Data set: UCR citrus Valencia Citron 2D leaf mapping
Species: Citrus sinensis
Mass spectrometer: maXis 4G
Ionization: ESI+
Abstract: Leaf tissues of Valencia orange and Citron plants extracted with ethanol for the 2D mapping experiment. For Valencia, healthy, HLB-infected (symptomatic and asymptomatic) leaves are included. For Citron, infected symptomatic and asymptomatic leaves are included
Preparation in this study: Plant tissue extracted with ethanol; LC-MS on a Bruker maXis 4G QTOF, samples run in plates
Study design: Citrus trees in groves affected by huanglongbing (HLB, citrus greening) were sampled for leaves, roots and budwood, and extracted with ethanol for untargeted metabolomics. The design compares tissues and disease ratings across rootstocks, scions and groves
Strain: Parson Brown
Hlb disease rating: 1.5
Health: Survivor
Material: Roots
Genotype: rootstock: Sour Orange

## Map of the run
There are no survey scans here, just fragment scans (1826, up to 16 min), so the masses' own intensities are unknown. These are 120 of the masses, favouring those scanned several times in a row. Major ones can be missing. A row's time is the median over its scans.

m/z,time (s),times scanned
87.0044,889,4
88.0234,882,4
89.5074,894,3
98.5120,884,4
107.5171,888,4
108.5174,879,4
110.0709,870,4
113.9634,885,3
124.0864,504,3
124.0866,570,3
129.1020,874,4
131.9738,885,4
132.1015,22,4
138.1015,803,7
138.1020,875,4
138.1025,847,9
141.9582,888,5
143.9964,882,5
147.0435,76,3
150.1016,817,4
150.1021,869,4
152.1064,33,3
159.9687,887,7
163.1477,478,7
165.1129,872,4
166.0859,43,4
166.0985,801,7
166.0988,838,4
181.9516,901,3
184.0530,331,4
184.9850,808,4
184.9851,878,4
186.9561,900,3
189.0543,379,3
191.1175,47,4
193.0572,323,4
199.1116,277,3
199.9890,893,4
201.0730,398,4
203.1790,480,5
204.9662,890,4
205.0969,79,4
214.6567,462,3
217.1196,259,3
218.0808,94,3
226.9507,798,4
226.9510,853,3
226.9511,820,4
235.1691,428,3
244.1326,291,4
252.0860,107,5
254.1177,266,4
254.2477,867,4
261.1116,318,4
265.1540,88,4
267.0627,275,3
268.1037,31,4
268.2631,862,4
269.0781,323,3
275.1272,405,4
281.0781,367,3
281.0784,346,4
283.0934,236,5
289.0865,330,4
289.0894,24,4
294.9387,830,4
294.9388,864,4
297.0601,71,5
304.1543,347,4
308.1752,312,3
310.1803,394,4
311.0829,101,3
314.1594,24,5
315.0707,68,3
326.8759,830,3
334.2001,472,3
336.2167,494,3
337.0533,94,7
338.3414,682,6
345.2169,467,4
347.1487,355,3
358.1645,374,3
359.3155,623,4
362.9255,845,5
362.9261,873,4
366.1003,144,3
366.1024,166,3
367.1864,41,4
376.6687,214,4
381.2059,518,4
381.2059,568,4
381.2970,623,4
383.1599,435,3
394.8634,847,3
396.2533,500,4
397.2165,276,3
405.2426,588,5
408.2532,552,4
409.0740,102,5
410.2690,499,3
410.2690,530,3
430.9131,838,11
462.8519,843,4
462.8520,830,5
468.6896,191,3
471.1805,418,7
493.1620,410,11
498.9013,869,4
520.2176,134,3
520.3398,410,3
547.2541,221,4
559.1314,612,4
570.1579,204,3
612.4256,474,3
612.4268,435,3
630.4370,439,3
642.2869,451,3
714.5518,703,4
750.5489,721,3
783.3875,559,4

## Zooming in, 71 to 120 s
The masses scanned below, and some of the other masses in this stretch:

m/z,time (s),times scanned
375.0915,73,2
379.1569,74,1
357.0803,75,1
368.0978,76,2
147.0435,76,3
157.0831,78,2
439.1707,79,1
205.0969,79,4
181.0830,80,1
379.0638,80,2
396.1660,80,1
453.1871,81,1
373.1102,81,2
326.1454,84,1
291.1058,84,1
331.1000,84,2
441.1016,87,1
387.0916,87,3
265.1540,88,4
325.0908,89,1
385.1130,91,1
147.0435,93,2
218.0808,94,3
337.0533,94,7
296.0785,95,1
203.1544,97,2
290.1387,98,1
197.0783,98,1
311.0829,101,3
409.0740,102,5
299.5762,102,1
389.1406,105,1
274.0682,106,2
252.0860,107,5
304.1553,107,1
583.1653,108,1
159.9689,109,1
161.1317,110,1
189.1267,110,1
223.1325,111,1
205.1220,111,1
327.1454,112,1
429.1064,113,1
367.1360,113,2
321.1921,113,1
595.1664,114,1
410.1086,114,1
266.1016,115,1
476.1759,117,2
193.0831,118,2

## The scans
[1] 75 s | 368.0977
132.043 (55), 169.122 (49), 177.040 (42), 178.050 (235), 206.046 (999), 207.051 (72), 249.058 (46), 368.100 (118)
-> Tentative composition C16H18NO9+.
Peaks: 132.043 C8H6NO+ | 177.040 C6H9O6+ | 178.050 C9H8NO3+ | 206.046 C10H8NO4+ | 368.100 C16H18NO9+ precursor

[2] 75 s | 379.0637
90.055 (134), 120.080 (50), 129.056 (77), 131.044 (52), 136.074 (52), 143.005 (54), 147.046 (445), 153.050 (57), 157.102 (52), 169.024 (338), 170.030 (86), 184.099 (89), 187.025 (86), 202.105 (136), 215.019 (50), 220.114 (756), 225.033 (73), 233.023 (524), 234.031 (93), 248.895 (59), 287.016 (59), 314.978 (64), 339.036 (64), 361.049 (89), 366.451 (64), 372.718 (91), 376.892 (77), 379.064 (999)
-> Tentative composition C15H16NaO10+. This scan alone may not settle the call.

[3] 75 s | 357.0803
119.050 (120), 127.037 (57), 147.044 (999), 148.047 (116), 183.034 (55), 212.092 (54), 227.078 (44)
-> [M+H]+ of C15H16O10, probably Coumaroyl + C6H9O8, O=C(C=Cc1ccc(O)cc1)OC(C(=O)O)C(O)C(O)C(O)C(=O)O. This scan alone may not settle the call.
Chance of each structure for C15H16O10 [M+H]+: Coumaroyl + C6H9O8, O=C(C=Cc1ccc(O)cc1)OC(C(=O)O)C(O)C(O)C(O)C(=O)O: 0.75 | other: 0.25
Peaks: 119.050 C8H7O+ | 147.044 C9H7O2+ coumaroyl acylium

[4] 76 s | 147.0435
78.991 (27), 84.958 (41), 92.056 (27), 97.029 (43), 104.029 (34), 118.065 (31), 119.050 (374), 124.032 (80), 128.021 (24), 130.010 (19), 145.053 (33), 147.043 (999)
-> Tentative composition C9H7O2+.
Peaks: 97.029 C5H5O2+ (C4H2 lost) | 119.050 C8H7O+ (CO lost) | 147.043 C9H7O2+ precursor

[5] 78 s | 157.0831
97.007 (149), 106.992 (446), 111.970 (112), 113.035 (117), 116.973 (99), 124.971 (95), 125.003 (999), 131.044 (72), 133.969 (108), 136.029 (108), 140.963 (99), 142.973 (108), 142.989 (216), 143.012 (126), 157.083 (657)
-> The ion is C6H14NaO3+. Another ion of the same compound would help confirm this. Some main peaks are unassigned, so the spectrum may be mixed.

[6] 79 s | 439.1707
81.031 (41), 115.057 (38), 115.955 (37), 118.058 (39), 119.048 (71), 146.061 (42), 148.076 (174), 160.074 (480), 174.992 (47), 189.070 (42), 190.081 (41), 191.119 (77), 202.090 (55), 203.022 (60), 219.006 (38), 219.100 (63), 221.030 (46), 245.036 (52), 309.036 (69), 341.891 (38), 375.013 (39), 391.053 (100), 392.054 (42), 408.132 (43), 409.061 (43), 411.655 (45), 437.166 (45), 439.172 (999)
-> Likely formula C20H26N2O9 ([M+H]+, ion C20H27N2O9+). This scan alone may not settle the call.
Chance of each structure for C20H26N2O9 [M+H]+: CNCCc1c[nH]c2ccc(OC3OC(COC(=O)CC(=O)O)C(O)C(O)C3O)cc12 (in silico): 0.16 | other: 0.84
Peaks: 119.048 C8H7O+ | 146.061 C9H8NO+ | 148.076 C9H10NO+ | 160.074 C10H10NO+ | 189.070 C15H9+ | 191.119 C11H15N2O+ | 219.100 C13H15O3+ | 221.030 C7H9O8+ | 309.036 C12H9N2O8+ | 408.132 C19H22NO9+ (CH5N lost)

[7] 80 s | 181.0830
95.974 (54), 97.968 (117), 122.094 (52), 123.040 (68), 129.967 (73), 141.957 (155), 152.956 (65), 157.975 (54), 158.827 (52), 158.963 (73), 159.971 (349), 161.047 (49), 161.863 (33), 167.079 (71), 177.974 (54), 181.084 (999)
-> Likely inorganic or metal-containing ion. This scan alone may not settle the call.

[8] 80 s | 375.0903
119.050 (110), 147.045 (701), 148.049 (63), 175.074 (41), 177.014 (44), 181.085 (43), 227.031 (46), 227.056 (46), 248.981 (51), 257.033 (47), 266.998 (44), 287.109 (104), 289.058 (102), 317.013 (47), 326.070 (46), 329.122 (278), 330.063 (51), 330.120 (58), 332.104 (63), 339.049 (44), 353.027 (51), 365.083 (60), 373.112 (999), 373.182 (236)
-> Tentative composition C13H20NaO11+. This scan alone may not settle the call.

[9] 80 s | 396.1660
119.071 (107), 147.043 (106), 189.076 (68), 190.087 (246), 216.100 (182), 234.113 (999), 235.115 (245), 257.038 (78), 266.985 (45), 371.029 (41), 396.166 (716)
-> Likely formula C19H25NO8 ([M+H]+, ion C19H26NO8+).
Chance of each structure for C19H25NO8 [M+H]+: CC(O)Cc1cc(=O)c2cc(OC3OC(CO)C(O)C(O)C3O)ccc2n1C (in silico): 0.12 | other: 0.88
Peaks: 119.071 C5H11O3+ | 147.043 C9H7O2+ | 189.076 C8H13O5+ | 190.087 C11H12NO2+ | 216.100 C13H14NO2+ | 234.113 C13H16NO3+ | 396.166 C19H26NO8+ precursor

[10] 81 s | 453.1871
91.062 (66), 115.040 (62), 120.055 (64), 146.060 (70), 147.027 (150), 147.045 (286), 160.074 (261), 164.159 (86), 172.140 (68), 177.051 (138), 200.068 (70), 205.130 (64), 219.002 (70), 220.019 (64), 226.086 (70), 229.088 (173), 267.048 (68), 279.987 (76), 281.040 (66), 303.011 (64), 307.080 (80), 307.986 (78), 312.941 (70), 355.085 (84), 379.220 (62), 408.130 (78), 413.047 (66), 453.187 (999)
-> Likely formula C21H28N2O9 ([M+H]+, ion C21H29N2O9+). This scan alone may not settle the call.
Chance of each structure for C21H28N2O9 [M+H]+: CN(C)CCc1c[nH]c2ccc(OC3OC(COC(=O)CC(=O)O)C(O)C(O)C3O)cc12 (in silico): 0.10 | CN(C)CCc1c[nH]c2cccc(OC3OC(COC(=O)CC(=O)O)C(O)C(O)C3O)c12 (in silico): 0.05 | other: 0.85
Peaks: 115.040 C5H7O3+ | 146.060 C9H8NO+ | 147.027 C5H7O5+ | 147.045 C9H7O2+ | 177.051 C5H9N2O5+ | 226.086 C14H12NO2+ | 281.040 C11H9N2O7+ | 307.080 C15H15O7+ | 408.130 C19H22NO9+ (C2H7N lost) | 453.187 C21H29N2O9+ precursor

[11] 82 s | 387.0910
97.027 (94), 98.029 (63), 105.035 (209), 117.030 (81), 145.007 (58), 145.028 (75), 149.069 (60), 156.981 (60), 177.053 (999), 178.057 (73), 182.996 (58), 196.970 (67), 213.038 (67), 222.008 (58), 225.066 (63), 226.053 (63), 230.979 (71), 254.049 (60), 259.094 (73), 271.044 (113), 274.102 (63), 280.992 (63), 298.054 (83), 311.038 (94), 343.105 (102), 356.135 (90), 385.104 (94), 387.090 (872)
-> The ion is C16H19O11+. This scan alone may not settle the call. Some main peaks are unassigned, so the spectrum may be mixed.

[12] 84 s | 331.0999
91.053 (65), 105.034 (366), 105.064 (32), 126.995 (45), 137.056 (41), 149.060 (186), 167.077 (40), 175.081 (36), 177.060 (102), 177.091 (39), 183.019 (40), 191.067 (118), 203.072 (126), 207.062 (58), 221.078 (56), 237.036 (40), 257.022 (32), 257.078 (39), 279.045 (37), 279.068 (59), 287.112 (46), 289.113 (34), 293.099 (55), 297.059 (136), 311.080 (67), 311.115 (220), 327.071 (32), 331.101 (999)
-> Likely formula C12H20O9 ([M+Na]+, ion C12H20NaO9+). Another ion of the same compound would help confirm this.
Peaks: 105.034 C7H5O+ | 149.060 C9H9O2+ | 177.091 C11H13O2+ | 191.067 C9H12NaO3+ | 207.062 C9H12NaO4+ | 221.078 C10H14NaO4+ | 279.068 C8H16NaO9+ (C4H4 lost) | 287.112 C11H20NaO7+ (CO2 lost) | 331.101 C12H20NaO9+ precursor

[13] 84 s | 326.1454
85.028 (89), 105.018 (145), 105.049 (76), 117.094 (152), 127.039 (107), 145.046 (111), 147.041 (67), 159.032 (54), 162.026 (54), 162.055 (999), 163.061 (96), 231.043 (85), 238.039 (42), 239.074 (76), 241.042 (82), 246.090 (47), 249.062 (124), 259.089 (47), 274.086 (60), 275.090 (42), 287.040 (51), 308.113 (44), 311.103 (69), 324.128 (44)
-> Elutes with scan 12, and the two masses fit one molecule, C12H20O9, as [M+Na]+ there and [M+NH4]+ here. The ion is then C12H24NO9+.
Peaks: 85.028 C4H5O2+ | 105.018 C3H5O4+ | 127.039 C6H7O3+ | 162.055 C9H8NO2+ | 239.074 C8H15O8+ (C4H9NO lost) | 249.062 C9H13O8+

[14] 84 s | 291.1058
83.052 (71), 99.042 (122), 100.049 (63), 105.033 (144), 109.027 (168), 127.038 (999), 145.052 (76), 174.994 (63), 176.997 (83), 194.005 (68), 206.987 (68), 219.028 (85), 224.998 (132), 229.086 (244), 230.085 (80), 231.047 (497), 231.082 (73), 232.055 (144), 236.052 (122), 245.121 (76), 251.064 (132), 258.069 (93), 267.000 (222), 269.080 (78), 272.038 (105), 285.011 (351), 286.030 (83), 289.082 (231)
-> The ion is C12H19O8+. This scan alone may not settle the call. Some main peaks are unassigned, so the spectrum may be mixed.

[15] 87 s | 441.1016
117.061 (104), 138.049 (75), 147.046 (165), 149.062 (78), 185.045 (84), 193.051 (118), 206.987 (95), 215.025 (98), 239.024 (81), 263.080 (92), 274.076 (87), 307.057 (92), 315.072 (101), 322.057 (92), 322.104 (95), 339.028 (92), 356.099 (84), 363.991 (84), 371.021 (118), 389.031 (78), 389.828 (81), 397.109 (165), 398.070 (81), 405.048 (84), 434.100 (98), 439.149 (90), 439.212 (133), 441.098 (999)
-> Tentative composition C17H22NaO12+. This scan alone may not settle the call.

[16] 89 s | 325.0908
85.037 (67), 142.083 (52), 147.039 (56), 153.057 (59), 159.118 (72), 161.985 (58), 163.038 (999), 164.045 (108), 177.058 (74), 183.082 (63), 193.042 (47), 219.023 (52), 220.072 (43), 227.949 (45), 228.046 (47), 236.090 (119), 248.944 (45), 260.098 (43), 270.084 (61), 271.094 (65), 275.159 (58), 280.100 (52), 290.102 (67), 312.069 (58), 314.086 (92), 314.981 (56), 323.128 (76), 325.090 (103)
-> Tentative composition C15H17O8+.
Peaks: 159.118 C12H15+ | 163.038 C9H7O3+ | 183.082 C13H11O+ | 325.090 C15H17O8+ precursor

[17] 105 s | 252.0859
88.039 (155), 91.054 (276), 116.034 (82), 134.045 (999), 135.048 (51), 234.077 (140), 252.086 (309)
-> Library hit: Phenylacetylaspartic acid; C12H13NO5; [M+H]+; O=C(O)CC(NC(=O)Cc1ccccc1)C(=O)O.
Peaks: 88.039 C3H6NO2+ | 91.054 C7H7+ benzyl/tropylium | 116.034 C4H6NO3+ | 134.045 C4H8NO4+ | 234.077 C12H12NO4+ (H2O lost) | 252.086 C12H14NO5+ precursor

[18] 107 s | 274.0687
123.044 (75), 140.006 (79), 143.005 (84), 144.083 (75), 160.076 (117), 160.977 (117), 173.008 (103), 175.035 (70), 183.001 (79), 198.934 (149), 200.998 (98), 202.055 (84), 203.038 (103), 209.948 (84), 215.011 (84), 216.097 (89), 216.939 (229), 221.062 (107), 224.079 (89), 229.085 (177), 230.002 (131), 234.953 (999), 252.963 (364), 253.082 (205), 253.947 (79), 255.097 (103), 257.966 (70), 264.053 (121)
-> Comes out with scan 17, and together they fit one molecule, C12H13NO5, as [M+H]+ there and [M+Na]+ here. The ion is then C12H13NNaO5+.

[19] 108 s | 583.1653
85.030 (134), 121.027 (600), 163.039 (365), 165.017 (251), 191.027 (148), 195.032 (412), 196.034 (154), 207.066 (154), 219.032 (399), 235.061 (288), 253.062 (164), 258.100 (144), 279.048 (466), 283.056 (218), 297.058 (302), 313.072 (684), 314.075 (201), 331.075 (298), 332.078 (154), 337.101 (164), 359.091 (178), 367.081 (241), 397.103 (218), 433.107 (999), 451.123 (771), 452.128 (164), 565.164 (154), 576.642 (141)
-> Tentative composition C26H31O15+.

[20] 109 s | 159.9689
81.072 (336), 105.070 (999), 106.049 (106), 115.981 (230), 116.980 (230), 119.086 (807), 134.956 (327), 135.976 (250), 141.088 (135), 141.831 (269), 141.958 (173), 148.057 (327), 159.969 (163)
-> Precursor loses H2O to 141.958.

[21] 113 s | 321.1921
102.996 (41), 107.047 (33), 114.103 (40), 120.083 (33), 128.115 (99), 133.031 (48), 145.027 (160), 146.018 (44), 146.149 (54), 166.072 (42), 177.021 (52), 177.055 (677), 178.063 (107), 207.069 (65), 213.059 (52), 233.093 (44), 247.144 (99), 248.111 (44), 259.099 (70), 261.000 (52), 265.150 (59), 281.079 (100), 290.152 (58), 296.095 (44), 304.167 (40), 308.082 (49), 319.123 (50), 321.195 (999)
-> Likely formula C16H24N4O3 ([M+H]+, ion C16H25N4O3+). Class: Cinnamic acids and derivatives.
Chance of each structure for C16H24N4O3 [M+H]+: COc1cc(C=CC(=O)NCCCCCNC(=N)N)ccc1O (in silico): 0.20 | COc1cc(C=CC(=O)NCCCCN(C)C(=N)N)ccc1O (in silico): 0.03 | other: 0.77
Peaks: 114.103 C5H12N3+ | 177.055 C10H9O3+ | 233.093 C12H13N2O3+ (C4H12N2 lost) | 247.144 C14H19N2O2+ (C2H6N2O lost) | 290.152 C15H20N3O3+ (CH5N lost) | 304.167 C16H22N3O3+ (NH3 lost) | 321.195 C16H25N4O3+ precursor

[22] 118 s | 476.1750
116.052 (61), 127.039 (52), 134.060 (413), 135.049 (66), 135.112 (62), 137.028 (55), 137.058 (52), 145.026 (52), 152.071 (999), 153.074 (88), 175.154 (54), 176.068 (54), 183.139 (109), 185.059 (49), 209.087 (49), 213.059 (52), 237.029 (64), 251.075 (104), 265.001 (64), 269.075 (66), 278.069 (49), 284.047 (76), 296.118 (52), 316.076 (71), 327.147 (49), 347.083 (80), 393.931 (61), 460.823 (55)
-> Likely formula C20H29NO12 ([M+H]+, ion C20H30NO12+).
Chance of each structure for C20H29NO12 [M+H]+: NC(=O)C(OC1OC(COC2OC(CO)C(O)C(O)C2O)C(O)C(O)C1O)c1ccccc1: 0.20 | other: 0.80
Peaks: 127.039 C6H7O3+ | 134.060 C8H8NO+ | 137.058 C8H9O2+ | 152.071 C8H10NO2+ | 183.139 C11H19O2+ | 185.059 C12H9O2+ | 213.059 C6H13O8+ | 251.075 C9H15O8+ | 278.069 C6H16NO11+

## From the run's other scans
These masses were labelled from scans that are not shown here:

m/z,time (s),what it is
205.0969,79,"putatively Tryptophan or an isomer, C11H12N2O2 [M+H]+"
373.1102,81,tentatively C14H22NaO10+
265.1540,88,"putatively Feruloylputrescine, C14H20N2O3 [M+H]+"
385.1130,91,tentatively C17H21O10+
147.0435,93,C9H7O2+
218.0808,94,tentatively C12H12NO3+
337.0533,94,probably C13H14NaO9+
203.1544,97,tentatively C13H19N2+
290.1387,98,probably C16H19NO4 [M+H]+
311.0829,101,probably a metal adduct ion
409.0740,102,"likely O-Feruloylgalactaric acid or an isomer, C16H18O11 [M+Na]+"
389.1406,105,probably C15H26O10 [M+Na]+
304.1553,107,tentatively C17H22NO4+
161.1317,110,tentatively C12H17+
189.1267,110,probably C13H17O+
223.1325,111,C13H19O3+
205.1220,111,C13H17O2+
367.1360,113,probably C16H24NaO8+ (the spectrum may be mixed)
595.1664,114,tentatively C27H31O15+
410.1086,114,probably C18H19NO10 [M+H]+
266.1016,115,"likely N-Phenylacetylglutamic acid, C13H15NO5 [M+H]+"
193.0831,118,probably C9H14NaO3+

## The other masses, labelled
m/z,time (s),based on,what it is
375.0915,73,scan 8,tentatively C13H20NaO11+
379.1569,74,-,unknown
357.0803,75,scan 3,"likely Coumaroyl + C6H9O8, C15H16O10 [M+H]+"
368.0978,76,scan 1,tentatively C16H18NO9+
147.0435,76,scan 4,tentatively C9H7O2+
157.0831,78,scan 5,probably C6H14NaO3+ (the spectrum may be mixed)
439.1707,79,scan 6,probably C20H26N2O9 [M+H]+
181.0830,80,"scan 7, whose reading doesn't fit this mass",unknown
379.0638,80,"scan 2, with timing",probably [M+Na]+ of the molecule that gives 357.0803 (likely Coumaroyl + C6H9O8)
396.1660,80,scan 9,probably C19H25NO8 [M+H]+
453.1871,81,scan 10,probably C21H28N2O9 [M+H]+
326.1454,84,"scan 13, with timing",probably [M+NH4]+ of the molecule that gives 331.1000 (C12H20O9)
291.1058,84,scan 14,probably C12H19O8+ (the spectrum may be mixed)
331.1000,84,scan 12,probably C12H20O9 [M+Na]+
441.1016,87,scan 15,tentatively C17H22NaO12+
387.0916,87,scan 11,probably C16H19O11+ (the spectrum may be mixed)
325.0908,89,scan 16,tentatively C15H17O8+
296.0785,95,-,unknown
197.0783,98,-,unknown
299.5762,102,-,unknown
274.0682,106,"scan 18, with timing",probably [M+Na]+ of the molecule that gives 252.0860 (putatively Phenylacetylaspartic acid)
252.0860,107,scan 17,"putatively Phenylacetylaspartic acid, C12H13NO5 [M+H]+"
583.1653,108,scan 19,tentatively C26H31O15+
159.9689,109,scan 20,unknown
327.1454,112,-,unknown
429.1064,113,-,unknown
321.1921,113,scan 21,probably C16H24N4O3 [M+H]+
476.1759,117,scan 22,probably C20H29NO12 [M+H]+

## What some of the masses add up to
- At 75 s, 2 masses probably come from one molecule, likely Coumaroyl + C6H9O8 (C15H16O10): 357.0803 [M+H]+ and 379.0638 [M+Na]+.
- At 84 s, 2 masses probably come from one molecule, C12H20O9: 331.1000 [M+Na]+ and 326.1454 [M+NH4]+.
- At 107 s, 2 masses probably come from one molecule, putatively Phenylacetylaspartic acid (C12H13NO5): 252.0860 [M+H]+ and 274.0682 [M+Na]+.